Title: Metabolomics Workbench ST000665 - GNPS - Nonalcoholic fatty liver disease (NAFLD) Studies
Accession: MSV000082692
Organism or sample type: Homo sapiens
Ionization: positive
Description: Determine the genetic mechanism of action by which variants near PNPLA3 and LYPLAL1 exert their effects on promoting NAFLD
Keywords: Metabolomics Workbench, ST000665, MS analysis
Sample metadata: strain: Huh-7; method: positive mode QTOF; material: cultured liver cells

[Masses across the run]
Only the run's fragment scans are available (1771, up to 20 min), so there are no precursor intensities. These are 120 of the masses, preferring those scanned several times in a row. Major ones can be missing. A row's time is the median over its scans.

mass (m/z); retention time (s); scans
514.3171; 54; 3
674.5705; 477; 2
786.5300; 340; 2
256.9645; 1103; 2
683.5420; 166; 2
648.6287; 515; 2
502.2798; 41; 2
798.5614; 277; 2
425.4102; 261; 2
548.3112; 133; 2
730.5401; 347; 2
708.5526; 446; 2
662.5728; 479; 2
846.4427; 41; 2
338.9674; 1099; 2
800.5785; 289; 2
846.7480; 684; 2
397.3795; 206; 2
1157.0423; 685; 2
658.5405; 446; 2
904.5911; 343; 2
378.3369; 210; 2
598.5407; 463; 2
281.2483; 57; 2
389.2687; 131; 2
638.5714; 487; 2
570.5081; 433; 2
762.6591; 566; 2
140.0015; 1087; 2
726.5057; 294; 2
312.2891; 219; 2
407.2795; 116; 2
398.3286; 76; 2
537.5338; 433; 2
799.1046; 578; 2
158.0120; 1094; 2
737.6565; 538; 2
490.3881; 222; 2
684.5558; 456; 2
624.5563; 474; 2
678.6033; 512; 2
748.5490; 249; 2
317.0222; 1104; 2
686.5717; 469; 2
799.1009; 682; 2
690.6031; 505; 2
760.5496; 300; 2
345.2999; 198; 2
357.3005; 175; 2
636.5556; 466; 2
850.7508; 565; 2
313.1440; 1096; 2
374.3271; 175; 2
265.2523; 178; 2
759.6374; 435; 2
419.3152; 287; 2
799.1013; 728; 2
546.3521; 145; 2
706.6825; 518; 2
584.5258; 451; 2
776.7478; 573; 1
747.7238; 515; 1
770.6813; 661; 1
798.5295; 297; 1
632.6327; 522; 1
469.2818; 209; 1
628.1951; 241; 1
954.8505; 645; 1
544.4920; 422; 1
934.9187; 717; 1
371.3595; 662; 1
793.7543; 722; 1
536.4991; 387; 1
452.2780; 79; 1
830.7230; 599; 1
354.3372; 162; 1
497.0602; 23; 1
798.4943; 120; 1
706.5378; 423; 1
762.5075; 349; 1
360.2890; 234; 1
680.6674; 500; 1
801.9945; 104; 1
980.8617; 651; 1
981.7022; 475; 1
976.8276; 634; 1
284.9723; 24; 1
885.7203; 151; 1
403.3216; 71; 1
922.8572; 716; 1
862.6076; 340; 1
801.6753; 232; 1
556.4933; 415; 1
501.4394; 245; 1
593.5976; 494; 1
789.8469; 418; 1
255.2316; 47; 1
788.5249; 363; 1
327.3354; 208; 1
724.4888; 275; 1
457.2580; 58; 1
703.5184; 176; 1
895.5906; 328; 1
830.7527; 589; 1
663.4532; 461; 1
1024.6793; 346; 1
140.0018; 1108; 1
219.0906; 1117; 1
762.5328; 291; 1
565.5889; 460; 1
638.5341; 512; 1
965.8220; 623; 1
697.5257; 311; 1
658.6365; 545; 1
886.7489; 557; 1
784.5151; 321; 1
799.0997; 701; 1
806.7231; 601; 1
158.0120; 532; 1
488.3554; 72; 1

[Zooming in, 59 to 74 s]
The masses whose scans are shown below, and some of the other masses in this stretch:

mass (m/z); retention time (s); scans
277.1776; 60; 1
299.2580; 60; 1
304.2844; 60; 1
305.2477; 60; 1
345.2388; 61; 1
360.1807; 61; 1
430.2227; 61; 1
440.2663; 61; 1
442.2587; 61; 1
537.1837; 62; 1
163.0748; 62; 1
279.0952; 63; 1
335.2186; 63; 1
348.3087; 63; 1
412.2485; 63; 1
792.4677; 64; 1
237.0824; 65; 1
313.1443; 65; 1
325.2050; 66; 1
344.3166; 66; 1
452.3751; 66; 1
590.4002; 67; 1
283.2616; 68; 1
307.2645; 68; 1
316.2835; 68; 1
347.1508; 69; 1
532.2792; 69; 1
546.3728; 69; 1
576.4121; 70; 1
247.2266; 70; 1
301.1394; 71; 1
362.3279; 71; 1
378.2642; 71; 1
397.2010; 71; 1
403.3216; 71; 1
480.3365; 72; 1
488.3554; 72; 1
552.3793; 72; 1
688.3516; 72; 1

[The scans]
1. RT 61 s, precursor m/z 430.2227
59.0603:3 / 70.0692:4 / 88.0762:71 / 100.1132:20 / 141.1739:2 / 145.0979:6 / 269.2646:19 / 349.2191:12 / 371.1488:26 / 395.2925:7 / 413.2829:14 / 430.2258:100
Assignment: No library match. Formula: undetermined. Losses from the precursor: C3H9N to 371.1488. Small ions: 100.1132 C6H14N+, 88.0762 C4H10NO+.

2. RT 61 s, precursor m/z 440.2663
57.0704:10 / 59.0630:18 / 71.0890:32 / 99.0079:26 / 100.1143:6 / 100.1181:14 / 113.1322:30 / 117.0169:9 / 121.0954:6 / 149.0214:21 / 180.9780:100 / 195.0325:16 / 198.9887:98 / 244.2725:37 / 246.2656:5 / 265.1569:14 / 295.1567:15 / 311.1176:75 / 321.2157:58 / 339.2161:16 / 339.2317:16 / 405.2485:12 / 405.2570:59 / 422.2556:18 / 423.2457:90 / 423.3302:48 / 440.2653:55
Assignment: Ion formula C20H42NO7S+; adduct and structure open.

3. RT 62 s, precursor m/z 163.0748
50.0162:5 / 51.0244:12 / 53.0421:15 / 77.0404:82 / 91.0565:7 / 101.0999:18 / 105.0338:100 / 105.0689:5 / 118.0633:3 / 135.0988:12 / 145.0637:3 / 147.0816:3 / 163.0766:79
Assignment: Best ion formula, uncertain: C10H11O2+. May be an in-source fragment.

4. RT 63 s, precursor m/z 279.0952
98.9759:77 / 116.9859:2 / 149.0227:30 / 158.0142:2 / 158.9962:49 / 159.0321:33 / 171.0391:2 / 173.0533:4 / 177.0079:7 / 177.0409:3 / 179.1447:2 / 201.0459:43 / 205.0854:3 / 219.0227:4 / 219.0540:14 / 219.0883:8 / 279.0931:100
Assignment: Ion formula C18H16OP+; adduct and structure open. Some main peaks are unassigned, so the spectrum may be mixed.

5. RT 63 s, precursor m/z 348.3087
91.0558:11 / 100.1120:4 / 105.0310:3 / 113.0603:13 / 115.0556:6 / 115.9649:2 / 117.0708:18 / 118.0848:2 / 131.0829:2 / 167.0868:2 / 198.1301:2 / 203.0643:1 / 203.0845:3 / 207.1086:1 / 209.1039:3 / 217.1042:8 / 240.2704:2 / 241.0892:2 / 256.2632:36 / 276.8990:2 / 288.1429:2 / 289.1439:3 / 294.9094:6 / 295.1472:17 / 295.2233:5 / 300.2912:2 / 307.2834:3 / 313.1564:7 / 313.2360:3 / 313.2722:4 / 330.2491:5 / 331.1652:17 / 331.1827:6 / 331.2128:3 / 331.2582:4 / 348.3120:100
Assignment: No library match. Formula: undetermined. Losses from the precursor: H2O + NH3 to 313.2722. Small ions: 117.0708 C9H9+, 113.0603 C6H9O2+, 100.1120 C6H14N+.

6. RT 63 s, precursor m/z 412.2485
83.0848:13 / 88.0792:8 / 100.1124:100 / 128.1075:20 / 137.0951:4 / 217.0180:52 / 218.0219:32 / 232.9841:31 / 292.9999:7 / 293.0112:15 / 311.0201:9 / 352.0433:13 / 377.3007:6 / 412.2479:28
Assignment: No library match. Formula: undetermined. Small ions: 128.1075 C7H14NO+, 100.1124 C6H14N+, 83.0848 C6H11+.

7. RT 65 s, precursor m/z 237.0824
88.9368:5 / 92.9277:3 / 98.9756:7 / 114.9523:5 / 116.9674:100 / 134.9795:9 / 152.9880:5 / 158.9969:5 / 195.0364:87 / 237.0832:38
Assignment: Likely inorganic or metal-containing ion. (p = 0.93)

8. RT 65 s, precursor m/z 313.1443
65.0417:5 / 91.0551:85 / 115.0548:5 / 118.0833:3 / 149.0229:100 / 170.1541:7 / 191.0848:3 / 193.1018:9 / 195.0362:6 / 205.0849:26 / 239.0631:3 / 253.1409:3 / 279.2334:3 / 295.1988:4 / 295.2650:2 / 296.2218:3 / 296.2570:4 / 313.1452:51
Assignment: [M+H]+ of C19H20O4; probably Benzyl butyl phthalate, CCCCOC(=O)c1ccccc1C(=O)OCc1ccccc1 or a near isomer. (p = 0.79). Likely class: Benzene and substituted derivatives.
Annotated peaks:
91.0551 C7H7+
115.0548 C9H7+
149.0229 C8H5O3+
193.1018 C15H13+
205.0849 C12H13O3+
313.1452 C19H21O4+ precursor
Possible structures for C19H20O4 [M+H]+ (probability):
Benzyl butyl phthalate, CCCCOC(=O)c1ccccc1C(=O)OCc1ccccc1, p=0.44
none of these, p=0.56

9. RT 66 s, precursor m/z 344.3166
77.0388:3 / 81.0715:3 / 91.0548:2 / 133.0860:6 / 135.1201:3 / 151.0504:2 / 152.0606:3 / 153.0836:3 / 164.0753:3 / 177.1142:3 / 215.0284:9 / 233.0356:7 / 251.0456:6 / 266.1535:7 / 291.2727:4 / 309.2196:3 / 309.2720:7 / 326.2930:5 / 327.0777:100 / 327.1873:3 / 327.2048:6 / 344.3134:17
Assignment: Best ion formula, uncertain: C20H42NO3+. This spectrum alone may not be enough to confirm it. Some main peaks are unassigned, so the spectrum may be mixed.

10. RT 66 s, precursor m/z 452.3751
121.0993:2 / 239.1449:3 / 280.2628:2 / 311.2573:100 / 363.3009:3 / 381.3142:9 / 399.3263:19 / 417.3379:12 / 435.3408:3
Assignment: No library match. Tentative formulas, best first: C27H50NO4+, score 0.64. If C27H50NO4+: assigned product ions: 417.3379 C27H45O3+, 399.3263 C27H43O2+, 381.3142 C27H41O+, 311.2573 C19H35O3+. Losses from the precursor: H2O + NH3 to 417.3379.

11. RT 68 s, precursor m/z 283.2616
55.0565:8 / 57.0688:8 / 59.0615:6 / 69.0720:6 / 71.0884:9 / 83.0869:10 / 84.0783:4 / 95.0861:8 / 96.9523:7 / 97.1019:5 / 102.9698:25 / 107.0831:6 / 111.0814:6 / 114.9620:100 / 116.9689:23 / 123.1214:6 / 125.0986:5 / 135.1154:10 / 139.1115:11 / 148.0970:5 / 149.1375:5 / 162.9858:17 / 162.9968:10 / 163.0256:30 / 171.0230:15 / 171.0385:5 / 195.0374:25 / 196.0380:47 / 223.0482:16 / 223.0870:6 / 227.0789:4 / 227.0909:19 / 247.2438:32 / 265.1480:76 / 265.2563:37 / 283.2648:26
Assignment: Ion formula C18H35O2+; adduct and structure open. Some main peaks are unassigned, so the spectrum may be mixed.

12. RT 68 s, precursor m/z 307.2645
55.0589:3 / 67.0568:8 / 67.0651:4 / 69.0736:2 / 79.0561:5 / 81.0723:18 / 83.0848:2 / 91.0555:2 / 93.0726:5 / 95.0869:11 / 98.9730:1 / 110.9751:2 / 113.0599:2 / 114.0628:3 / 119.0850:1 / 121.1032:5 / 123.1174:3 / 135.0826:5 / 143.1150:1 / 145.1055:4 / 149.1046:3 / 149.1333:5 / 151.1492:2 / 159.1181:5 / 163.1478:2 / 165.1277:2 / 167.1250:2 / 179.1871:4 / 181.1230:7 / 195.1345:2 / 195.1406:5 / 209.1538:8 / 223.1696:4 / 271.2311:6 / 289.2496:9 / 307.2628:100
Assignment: Ion formula C20H35O2+; adduct and structure open.

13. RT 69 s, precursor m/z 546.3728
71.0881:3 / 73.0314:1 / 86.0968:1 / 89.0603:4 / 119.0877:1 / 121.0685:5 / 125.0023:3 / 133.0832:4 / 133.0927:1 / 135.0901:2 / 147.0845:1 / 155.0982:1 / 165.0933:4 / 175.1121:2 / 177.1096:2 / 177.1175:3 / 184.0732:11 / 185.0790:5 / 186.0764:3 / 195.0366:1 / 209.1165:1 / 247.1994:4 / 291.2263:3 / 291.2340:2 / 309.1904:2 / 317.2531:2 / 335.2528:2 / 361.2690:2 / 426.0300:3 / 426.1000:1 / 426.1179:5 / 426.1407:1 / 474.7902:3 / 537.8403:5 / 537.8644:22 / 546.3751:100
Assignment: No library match. Formula: undetermined. Small ions: 89.0603 C4H9O2+, 86.0968 C5H12N+.

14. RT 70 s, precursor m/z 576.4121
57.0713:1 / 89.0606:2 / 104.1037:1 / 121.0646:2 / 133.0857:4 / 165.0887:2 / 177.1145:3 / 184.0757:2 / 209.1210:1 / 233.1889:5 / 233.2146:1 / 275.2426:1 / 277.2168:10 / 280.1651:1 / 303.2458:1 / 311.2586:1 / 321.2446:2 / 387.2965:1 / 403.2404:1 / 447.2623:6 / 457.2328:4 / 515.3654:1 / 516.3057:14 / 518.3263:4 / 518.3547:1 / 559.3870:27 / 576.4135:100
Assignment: C30H58NO9+; most likely C30H54O9 as [M+NH4]+. No structure assigned. This scan alone may not settle the call. (p = 0.81).
Annotated peaks:
89.0606 C4H9O2+
121.0646 C8H9O+
133.0857 C6H13O3+
177.1145 C11H15NO+•
184.0757 C12H10NO+
233.1889 C16H25O+
277.2168 C18H29O2+
311.2586 C19H35O3+
447.2623 C22H39O9+
559.3870 C30H55O9+ (NH3 lost)
576.4135 C30H58NO9+ precursor
Possible structures for C30H54O9 [M+NH4]+ (probability):
Anapoe-X-114, CC(C)(C)CC(C)(C)c1ccc(OCCOCCOCCOCCOCCOCCOCCOCCO)cc1, p=0.48
CCCCCCCCc1ccc(OCCOCCOCCOCCOCCOCCOCCOCCO)cc1, p=0.04
none of these, p=0.48

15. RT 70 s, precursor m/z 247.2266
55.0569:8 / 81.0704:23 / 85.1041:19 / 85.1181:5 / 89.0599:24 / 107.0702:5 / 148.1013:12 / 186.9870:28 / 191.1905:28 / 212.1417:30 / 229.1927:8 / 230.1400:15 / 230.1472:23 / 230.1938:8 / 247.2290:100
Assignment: Best ion formula, uncertain: C14H31O3+. This scan alone may not settle the call.

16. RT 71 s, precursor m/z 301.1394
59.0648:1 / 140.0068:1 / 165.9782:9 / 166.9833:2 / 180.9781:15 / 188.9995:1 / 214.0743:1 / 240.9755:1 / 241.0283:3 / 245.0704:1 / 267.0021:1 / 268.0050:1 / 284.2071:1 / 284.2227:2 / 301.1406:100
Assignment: Best ion formula, uncertain: C16H22NaO4+.

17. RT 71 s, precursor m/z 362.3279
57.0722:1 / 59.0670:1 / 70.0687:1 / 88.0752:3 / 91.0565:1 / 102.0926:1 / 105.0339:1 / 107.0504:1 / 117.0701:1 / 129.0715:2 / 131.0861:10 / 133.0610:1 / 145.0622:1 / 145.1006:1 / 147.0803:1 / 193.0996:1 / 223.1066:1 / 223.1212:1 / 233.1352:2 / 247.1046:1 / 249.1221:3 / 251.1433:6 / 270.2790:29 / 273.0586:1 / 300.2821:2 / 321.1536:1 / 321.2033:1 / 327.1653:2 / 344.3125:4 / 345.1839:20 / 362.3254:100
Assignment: Best ion formula, uncertain: C20H44NO4+. This scan alone may not settle the call. (p = 0.65).
Annotated peaks:
88.0752 C4H10NO+
117.0701 C9H9+
131.0861 C10H11+
270.2790 C17H36NO+ (C3H8O3 lost)
362.3254 C20H44NO4+ precursor

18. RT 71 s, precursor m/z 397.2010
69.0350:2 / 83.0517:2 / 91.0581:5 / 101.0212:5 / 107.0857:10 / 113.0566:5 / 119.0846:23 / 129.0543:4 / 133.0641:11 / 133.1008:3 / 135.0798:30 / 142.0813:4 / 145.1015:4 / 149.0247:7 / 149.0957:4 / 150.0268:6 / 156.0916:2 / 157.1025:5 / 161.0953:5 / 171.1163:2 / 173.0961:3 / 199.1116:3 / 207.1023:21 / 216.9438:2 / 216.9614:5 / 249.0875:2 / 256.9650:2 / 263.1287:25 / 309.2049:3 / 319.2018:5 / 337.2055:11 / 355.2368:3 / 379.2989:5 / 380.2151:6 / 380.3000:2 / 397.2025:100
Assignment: Best ion formula, uncertain: C24H29O5+. (p = 0.58).
Annotated peaks:
107.0857 C8H11+
119.0846 C9H11+
129.0543 C6H9O3+
133.0641 C9H9O+
133.1008 C10H13+
135.0798 C9H11O+
145.1015 C11H13+
149.0957 C10H13O+
161.0953 C11H13O+
171.1163 C13H15+
173.0961 C12H13O+
199.1116 C14H15O+
207.1023 C12H15O3+
263.1287 C15H19O4+
397.2025 C24H29O5+ precursor
Possible structures for C24H30O6 [M+H-H2O]+ (probability):
Dimethyldibenzylidene sorbitol, Cc1ccc(C2OC3COC(c4ccc(C)c(C)c4)OC3C(C(O)CO)O2)cc1C, p=0.10
Cc1cc(C)cc(C2OC3COC(c4cc(C)cc(C)c4)OC3C(C(O)CO)O2)c1, p=0.03
none of these, p=0.87

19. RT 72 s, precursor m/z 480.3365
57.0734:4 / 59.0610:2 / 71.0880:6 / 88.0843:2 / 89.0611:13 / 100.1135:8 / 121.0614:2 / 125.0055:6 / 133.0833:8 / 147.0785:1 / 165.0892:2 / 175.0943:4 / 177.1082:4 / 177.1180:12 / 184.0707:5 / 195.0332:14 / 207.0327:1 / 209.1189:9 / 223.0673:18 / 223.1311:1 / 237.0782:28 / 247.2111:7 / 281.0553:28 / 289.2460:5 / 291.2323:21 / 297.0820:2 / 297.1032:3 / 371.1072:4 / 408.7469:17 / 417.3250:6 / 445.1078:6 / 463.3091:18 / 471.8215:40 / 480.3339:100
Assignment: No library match. Formula: undetermined. Losses from the precursor: NH3 to 463.3091. Small ions: 59.0610 C2H7N2+.

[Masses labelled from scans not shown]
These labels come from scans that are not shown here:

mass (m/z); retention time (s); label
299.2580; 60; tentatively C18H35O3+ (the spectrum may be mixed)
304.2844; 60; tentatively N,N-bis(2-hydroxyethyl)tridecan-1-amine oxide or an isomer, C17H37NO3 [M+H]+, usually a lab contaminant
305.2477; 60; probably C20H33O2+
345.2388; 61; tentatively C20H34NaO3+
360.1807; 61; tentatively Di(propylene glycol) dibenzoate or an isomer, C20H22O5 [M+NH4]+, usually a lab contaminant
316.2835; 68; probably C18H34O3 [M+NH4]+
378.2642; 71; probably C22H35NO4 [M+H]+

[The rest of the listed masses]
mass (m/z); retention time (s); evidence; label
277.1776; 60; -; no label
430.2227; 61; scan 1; no label
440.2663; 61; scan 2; probably C20H42NO7S+
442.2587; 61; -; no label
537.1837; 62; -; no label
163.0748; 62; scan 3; tentatively C10H11O2+
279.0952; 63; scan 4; probably C18H16OP+ (the spectrum may be mixed)
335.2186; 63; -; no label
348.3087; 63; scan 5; no label
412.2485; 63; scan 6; no label
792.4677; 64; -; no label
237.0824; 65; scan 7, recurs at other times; probably an inorganic or metal-containing ion (perhaps background, or a peak's tail)
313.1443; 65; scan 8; likely Benzyl butyl phthalate or an isomer, C19H20O4 [M+H]+, usually a lab contaminant
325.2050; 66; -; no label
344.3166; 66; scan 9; tentatively C20H42NO3+ (the spectrum may be mixed)
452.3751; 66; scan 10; no label
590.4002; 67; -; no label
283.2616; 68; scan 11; probably C18H35O2+ (the spectrum may be mixed)
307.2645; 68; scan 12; probably C20H35O2+
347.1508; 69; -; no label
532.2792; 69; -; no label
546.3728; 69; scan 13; no label
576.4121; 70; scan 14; probably C30H54O9 [M+NH4]+
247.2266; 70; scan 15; tentatively C14H31O3+
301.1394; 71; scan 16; tentatively C16H22NaO4+
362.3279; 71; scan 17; tentatively C20H44NO4+
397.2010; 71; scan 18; tentatively C24H29O5+
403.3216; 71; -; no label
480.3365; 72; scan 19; no label
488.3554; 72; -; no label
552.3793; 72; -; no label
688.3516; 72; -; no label